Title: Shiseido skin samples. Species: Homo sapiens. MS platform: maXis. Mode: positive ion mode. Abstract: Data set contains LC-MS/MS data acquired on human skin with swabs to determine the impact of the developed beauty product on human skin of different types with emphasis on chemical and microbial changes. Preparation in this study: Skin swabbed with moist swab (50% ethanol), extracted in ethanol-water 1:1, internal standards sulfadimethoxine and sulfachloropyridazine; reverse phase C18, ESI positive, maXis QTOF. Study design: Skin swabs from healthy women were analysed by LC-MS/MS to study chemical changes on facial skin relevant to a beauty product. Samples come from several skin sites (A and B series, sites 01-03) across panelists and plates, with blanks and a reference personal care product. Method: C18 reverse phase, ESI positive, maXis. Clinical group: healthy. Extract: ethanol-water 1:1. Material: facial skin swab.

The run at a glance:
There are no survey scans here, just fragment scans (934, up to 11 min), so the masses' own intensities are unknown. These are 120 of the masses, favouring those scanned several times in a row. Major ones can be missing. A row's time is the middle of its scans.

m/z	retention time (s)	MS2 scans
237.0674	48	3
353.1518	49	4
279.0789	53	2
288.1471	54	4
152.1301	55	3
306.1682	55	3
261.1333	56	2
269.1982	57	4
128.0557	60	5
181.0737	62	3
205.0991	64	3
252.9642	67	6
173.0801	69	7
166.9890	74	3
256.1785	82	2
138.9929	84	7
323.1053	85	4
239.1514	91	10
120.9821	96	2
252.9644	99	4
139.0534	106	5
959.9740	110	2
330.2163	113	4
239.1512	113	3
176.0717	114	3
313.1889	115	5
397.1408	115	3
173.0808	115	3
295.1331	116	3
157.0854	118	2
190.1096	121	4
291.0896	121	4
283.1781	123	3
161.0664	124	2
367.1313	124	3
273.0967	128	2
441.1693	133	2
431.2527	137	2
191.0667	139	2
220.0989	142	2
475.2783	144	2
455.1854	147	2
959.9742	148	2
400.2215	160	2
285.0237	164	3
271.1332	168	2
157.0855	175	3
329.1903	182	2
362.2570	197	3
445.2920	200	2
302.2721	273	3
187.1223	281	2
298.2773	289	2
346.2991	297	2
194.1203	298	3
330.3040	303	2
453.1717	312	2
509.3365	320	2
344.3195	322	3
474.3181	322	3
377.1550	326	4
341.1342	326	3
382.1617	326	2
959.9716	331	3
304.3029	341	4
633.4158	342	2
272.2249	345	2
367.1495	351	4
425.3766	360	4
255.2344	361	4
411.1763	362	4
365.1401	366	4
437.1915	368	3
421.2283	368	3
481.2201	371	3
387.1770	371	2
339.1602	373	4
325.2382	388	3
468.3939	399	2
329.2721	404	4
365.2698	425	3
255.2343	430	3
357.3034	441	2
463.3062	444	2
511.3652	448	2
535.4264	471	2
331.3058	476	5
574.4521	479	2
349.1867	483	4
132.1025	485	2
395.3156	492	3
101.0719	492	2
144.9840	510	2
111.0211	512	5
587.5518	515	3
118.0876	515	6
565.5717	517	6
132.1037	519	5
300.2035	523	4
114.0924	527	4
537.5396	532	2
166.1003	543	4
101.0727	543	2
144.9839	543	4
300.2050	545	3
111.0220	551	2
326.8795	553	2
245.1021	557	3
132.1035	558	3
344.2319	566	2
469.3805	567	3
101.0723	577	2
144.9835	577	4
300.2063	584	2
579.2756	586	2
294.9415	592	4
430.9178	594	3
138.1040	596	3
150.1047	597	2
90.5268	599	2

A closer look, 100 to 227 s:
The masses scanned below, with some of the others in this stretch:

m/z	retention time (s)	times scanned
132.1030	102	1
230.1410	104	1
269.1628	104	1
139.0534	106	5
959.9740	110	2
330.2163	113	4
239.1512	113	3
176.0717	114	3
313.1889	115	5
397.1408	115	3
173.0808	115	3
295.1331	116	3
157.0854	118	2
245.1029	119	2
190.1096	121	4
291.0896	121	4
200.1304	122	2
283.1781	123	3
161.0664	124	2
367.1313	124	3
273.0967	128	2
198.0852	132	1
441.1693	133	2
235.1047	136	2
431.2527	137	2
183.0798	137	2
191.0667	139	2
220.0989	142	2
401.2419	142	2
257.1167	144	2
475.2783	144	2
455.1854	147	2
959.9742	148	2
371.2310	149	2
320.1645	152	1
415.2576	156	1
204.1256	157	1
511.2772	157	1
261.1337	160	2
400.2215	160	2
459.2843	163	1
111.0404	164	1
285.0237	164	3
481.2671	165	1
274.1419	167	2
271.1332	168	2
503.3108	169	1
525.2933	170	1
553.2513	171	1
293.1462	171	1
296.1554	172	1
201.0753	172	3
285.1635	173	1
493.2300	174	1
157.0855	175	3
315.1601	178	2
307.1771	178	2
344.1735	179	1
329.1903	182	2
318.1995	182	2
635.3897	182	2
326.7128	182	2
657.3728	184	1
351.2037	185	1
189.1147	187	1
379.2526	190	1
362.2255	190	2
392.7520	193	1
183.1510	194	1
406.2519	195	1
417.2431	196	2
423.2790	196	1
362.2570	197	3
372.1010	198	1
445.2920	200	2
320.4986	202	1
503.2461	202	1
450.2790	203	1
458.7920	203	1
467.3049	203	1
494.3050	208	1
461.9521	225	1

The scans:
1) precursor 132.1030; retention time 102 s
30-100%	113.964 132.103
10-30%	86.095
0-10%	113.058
Tentative composition C6H14NO2+.

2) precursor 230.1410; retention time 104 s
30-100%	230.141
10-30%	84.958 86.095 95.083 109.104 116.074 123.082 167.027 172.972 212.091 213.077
Tentative composition C11H20NO4+. This scan alone may not settle the call.

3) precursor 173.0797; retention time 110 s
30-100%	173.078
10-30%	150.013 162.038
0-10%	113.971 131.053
Tentative composition C6H14NaO4+. This ion alone may not settle the call.

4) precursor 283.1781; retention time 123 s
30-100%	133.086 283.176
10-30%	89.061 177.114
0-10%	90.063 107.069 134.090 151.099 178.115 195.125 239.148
[M+H]+ of C12H26O7: Hexaethylene glycol, OCCOCCOCCOCCOCCOCCO. Likely class: Organooxygen compounds.
Peak formulas, by exact mass:
  89.061 C4H9O2+ from *CCOCCO
  133.086 C6H13O3+ from *CCOCCOCCO
  177.114 C8H17O4+ from *CCOCCOCCOCCO
  239.148 C10H23O6+ (C2H4O lost)
  283.176 C12H27O7+ (precursor)
Candidates for C12H26O7 [M+H]+, with the chance of each:
  Hexaethylene glycol, OCCOCCOCCOCCOCCOCCO 0.96
  not listed 0.04

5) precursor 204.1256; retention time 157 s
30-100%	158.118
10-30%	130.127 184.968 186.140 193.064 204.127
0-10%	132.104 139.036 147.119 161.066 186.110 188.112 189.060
Ion formula C9H18NO4+; adduct and structure open. Likely class: Carboxylic acids and derivatives. This scan alone may not settle the call.
Peak formulas, by exact mass:
  158.118 C8H16NO2+ (CH2O2 lost)
  186.110 C9H16NO3+ (H2O lost)

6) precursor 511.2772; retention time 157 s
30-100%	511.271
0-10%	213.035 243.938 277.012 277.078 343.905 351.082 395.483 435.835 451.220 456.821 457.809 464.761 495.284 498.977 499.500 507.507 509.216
Tentative composition C21H44NaO12+. This ion alone may not settle the call.

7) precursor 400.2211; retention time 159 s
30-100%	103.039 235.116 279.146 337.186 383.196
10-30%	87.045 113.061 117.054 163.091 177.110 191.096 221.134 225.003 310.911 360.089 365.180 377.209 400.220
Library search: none. Formula: undetermined. Neutral losses: NH3 to 383.196. Small ions: 117.054 C5H9O3+, 87.045 C4H7O2+.

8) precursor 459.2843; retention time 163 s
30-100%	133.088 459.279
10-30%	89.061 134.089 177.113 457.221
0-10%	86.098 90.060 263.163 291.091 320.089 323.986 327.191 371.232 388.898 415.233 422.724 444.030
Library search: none. Formula: undetermined. Small ions: 89.061 C4H9O2+, 86.098 C5H12N+. Often a marker: 89.061 (polyethylene glycol unit), 86.098 (leucine or isoleucine immonium); isomers are possible.

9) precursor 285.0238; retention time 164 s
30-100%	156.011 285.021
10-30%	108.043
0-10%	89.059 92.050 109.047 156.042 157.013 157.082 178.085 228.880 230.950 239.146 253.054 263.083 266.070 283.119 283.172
[M+H]+ of C10H9ClN4O2S, probably Sulfachloropyridazine, Nc1ccc(S(=O)(=O)Nc2ccc(Cl)nn2)cc1. Likely class: Benzene and substituted derivatives.
Peak formulas, by exact mass:
  92.050 C6H6N+ from *c1ccc(N)cc1
  156.011 C6H6NO2S+ from *S(=O)(=O)c1ccc(N)cc1
  285.021 C10H10ClN4O2S+ (precursor)
Candidates for C10H9ClN4O2S [M+H]+, with the chance of each:
  Sulfachloropyridazine, Nc1ccc(S(=O)(=O)Nc2ccc(Cl)nn2)cc1 0.77
  Sulfaclozine, Nc1ccc(S(=O)(=O)Nc2cncc(Cl)n2)cc1 0.11
  not listed 0.12

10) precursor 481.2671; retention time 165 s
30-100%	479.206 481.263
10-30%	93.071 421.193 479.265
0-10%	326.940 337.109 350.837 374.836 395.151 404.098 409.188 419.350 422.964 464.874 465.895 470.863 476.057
Tentative composition C20H42NaO11+. This ion alone may not settle the call.

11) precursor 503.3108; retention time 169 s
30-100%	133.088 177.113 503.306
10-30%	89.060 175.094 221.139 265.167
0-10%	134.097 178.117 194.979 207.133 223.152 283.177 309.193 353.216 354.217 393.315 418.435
[M+H]+ of C22H46O12, probably undecaethylene glycol, OCCOCCOCCOCCOCCOCCOCCOCCOCCOCCOCCO.
Peak formulas, by exact mass:
  89.060 C4H9O2+ from *CCOCCO
  133.088 C6H13O3+ from *CCOCCOCCO
  177.113 C8H17O4+ from *CCOCCOCCOCCO
  221.139 C10H21O5+ from *CCOCCOCCOCCOCCO
  223.152 C10H23O5+ from *CCOCCOCCOCCOCCO
  265.167 C12H25O6+ from *CCOCCOCCOCCOCCOCCO
  283.177 C12H27O7+ from *OCCOCCOCCOCCOCCOCCO
  309.193 C14H29O7+ from *CCOCCOCCOCCOCCOCCOCCO
  353.216 C16H33O8+ from *CCOCCOCCOCCOCCOCCOCCOCCO
  503.306 C22H47O12+ (precursor)
Candidates for C22H46O12 [M+H]+, with the chance of each:
  undecaethylene glycol, OCCOCCOCCOCCOCCOCCOCCOCCOCCOCCOCCO 0.83
  not listed 0.17

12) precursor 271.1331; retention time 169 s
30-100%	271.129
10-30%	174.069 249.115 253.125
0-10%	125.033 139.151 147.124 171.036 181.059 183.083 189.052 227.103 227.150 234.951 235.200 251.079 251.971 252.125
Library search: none. Formula: undetermined. Neutral losses: H2O to 253.125.

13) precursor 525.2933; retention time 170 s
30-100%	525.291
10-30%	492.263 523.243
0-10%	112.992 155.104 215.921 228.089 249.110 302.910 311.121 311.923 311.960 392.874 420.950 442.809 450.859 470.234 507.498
Appears at about the same time as scan 11, and together they fit one molecule, C22H46O12, as [M+H]+ there and [M+Na]+ here. The ion is then C22H46NaO12+.

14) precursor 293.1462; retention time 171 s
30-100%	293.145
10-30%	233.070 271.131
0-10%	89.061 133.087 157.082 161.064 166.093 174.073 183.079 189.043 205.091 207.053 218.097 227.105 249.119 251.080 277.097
Probably not a sample metabolite as such: calcium adduct ion, CaC15H25O3+.

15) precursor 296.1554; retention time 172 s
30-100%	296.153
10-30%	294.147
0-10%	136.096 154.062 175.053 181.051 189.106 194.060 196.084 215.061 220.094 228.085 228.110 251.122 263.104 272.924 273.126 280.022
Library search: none. Formula: undetermined. Small ions: 136.096 C5H14NO3+.

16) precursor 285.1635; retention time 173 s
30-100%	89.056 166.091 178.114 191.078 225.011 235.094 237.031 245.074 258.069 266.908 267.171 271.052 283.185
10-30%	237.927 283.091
Tentative composition C17H21N2O2+. This scan alone may not settle the call. Much of the strong signal is not assigned to this ion.

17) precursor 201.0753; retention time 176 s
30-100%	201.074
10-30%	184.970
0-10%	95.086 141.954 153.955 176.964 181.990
Likely inorganic or metal-containing ion. This scan alone may not settle the call.

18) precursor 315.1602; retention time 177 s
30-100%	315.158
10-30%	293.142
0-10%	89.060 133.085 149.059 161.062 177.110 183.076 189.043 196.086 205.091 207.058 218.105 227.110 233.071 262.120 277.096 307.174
Tentative composition C19H23O4+. This scan alone may not settle the call.

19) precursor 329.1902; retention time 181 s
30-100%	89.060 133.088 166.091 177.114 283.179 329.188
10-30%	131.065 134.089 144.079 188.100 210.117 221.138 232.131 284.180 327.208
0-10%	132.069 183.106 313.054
Tentative composition C19H25N2O3+. This scan alone may not settle the call.
Peak formulas, by exact mass:
  232.131 C14H18NO2+ (C5H7NO lost)
  283.179 C18H23N2O+ (CH2O2 lost)
  329.188 C19H25N2O3+ (precursor)

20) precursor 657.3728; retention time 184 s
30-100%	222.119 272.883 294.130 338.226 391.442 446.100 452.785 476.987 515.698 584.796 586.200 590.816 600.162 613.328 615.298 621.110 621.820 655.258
Tentative composition C28H58NaO15+. This ion alone may not settle the call. Much of the strong signal is not assigned to this ion.

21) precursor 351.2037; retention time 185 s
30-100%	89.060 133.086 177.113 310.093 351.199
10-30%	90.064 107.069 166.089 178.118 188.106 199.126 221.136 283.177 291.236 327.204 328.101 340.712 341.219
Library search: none. Formula: undetermined. Small ions: 107.069 C4H11O3+, 89.060 C4H9O2+. Often a marker: 89.060 (polyethylene glycol unit); isomers are possible.

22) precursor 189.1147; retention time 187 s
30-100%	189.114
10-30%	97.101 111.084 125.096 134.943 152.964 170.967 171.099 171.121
Ion formula C9H17O4+; adduct and structure open. This scan alone may not settle the call.

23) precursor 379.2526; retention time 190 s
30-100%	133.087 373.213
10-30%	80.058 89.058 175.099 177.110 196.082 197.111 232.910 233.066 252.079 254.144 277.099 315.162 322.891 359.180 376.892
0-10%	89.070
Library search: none. Formula: undetermined. Small ions: 89.070 C3H9N2O+, 89.058 C4H9O2+. Often a marker: 89.058 (polyethylene glycol unit); isomers are possible.

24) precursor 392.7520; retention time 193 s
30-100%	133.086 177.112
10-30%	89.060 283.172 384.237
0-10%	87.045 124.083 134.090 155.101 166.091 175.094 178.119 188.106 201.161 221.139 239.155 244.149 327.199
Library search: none. Formula: undetermined. Small ions: 89.060 C4H9O2+, 87.045 C4H7O2+. Often a marker: 89.060 (polyethylene glycol unit); isomers are possible.

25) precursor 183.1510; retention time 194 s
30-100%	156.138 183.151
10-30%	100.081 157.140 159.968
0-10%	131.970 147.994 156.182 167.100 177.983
Likely formula C10H18N2O ([M+H]+, ion C10H19N2O+). This scan alone may not settle the call.
Peak formulas, by exact mass:
  156.138 C9H18NO+ (HCN lost)
  183.151 C10H19N2O+ (precursor)

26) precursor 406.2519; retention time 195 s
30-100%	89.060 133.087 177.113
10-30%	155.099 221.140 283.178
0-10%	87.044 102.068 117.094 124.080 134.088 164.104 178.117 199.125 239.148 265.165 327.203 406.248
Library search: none. Formula: undetermined. Small ions: 89.060 C4H9O2+, 87.044 C4H7O2+. Often a marker: 89.060 (polyethylene glycol unit); isomers are possible.

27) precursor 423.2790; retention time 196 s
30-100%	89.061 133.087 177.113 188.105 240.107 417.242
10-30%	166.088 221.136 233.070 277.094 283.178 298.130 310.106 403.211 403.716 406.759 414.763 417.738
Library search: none. Formula: undetermined. Small ions: 89.061 C4H9O2+. Often a marker: 89.061 (polyethylene glycol unit); isomers are possible.

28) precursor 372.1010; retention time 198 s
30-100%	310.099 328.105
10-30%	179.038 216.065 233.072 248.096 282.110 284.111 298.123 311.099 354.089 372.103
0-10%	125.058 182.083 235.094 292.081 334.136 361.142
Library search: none. Candidate ion formulas, none certain: C17H18F3NO3P+ 0.42. Neutral losses: H2O to 354.089.

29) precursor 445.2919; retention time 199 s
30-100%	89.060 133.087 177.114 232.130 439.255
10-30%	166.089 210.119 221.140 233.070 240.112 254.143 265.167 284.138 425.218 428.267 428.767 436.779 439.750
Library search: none. Formula: undetermined. Neutral losses: NH3 to 428.267. Small ions: 89.060 C4H9O2+. Often a marker: 89.060 (polyethylene glycol unit); isomers are possible.

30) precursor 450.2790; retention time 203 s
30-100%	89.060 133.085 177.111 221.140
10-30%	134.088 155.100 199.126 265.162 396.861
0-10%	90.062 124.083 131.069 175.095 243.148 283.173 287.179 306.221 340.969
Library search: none. Formula: undetermined. Small ions: 89.060 C4H9O2+. Often a marker: 89.060 (polyethylene glycol unit); isomers are possible.

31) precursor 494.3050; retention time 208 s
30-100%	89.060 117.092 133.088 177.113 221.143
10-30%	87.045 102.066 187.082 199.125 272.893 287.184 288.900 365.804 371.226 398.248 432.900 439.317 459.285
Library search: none. Formula: undetermined. Small ions: 89.060 C4H9O2+, 87.045 C4H7O2+. Often a marker: 89.060 (polyethylene glycol unit); isomers are possible.

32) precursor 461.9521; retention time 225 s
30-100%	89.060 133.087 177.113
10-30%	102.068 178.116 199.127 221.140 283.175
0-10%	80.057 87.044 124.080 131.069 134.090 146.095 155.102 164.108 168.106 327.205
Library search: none. Formula: undetermined. Small ions: 89.060 C4H9O2+, 87.044 C4H7O2+. Often a marker: 89.060 (polyethylene glycol unit); isomers are possible.

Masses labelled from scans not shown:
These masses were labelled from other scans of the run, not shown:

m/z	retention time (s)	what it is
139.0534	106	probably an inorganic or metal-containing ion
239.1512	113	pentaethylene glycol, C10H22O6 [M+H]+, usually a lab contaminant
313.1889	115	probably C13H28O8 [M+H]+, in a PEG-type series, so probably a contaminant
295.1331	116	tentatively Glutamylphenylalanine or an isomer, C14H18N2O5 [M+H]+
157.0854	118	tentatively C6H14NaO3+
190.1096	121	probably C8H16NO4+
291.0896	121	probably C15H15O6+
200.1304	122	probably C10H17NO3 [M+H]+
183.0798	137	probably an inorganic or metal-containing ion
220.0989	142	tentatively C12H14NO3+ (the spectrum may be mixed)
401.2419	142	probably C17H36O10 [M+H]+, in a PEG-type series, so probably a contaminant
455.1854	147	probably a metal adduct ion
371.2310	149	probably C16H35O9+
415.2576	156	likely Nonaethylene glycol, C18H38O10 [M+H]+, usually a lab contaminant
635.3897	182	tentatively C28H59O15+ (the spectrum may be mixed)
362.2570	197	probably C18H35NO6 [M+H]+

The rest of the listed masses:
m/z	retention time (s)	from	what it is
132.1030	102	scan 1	tentatively C6H14NO2+
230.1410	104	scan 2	tentatively C11H20NO4+
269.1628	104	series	probably a PEG-type polymer or detergent, one of a series with steps of C2H4O
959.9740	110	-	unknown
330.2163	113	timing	probably [M+NH4]+ of the molecule that gives 313.1889 (C13H28O8), in a PEG-type series, so probably a contaminant
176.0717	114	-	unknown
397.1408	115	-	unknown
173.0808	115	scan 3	tentatively C6H14NaO4+
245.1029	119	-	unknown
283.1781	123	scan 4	Hexaethylene glycol, C12H26O7 [M+H]+, usually a lab contaminant
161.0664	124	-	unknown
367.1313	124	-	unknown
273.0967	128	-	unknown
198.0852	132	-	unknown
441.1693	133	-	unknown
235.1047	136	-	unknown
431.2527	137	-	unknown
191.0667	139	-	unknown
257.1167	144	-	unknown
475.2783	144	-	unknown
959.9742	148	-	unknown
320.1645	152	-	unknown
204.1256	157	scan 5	probably C9H18NO4+
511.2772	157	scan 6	tentatively C21H44NaO12+
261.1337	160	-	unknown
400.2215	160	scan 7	unknown
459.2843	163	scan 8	unknown
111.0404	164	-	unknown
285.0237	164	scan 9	likely Sulfachloropyridazine, C10H9ClN4O2S [M+H]+, often an added standard
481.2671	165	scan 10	tentatively C20H42NaO11+
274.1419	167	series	probably a PEG-type polymer or detergent, one of a series with steps of C2H4O
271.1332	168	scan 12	unknown
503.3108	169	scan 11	likely undecaethylene glycol, C22H46O12 [M+H]+, usually a lab contaminant
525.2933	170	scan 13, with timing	probably [M+Na]+ of the molecule that gives 503.3108 (likely undecaethylene glycol), usually a lab contaminant
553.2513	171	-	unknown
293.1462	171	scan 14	probably a calcium adduct ion
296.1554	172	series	probably a PEG-type polymer or detergent, one of a series with steps of C2H4O
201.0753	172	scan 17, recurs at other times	probably an inorganic or metal-containing ion (perhaps background, or a peak's tail)
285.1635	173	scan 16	tentatively C17H21N2O2+ (the spectrum may be mixed)
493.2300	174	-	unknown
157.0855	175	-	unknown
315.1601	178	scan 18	tentatively C19H23O4+
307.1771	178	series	probably a PEG-type polymer or detergent, one of a series with steps of C2H4O
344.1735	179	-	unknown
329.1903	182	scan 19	tentatively C19H25N2O3+
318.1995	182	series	probably a PEG-type polymer or detergent, one of a series with steps of C2H4O
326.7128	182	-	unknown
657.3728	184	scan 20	tentatively C28H58NaO15+ (the spectrum may be mixed)
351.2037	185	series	probably a PEG-type polymer or detergent, one of a series with steps of C2H4O
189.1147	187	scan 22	probably C9H17O4+
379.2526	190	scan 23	unknown
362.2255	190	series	probably a PEG-type polymer or detergent, one of a series with steps of C2H4O
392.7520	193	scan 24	unknown
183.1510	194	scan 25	probably C10H18N2O [M+H]+
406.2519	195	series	probably a PEG-type polymer or detergent, one of a series with steps of C2H4O
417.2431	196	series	probably a PEG-type polymer or detergent, one of a series with steps of C2H4O
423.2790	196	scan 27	unknown
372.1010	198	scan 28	unknown
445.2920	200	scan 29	unknown
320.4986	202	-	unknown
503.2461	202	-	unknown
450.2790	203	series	probably a PEG-type polymer or detergent, one of a series with steps of C2H4O
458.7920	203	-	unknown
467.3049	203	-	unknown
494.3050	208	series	probably a PEG-type polymer or detergent, one of a series with steps of C2H4O
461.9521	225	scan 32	unknown

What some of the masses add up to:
- At 115 s, 2 masses probably come from one molecule, C13H28O8, in a PEG-type series, so probably a contaminant: 313.1889 [M+H]+ and 330.2163 [M+NH4]+.
- At 169 s, 2 masses probably come from one molecule, likely undecaethylene glycol (C22H46O12), usually a lab contaminant: 503.3108 [M+H]+ and 525.2933 [M+Na]+.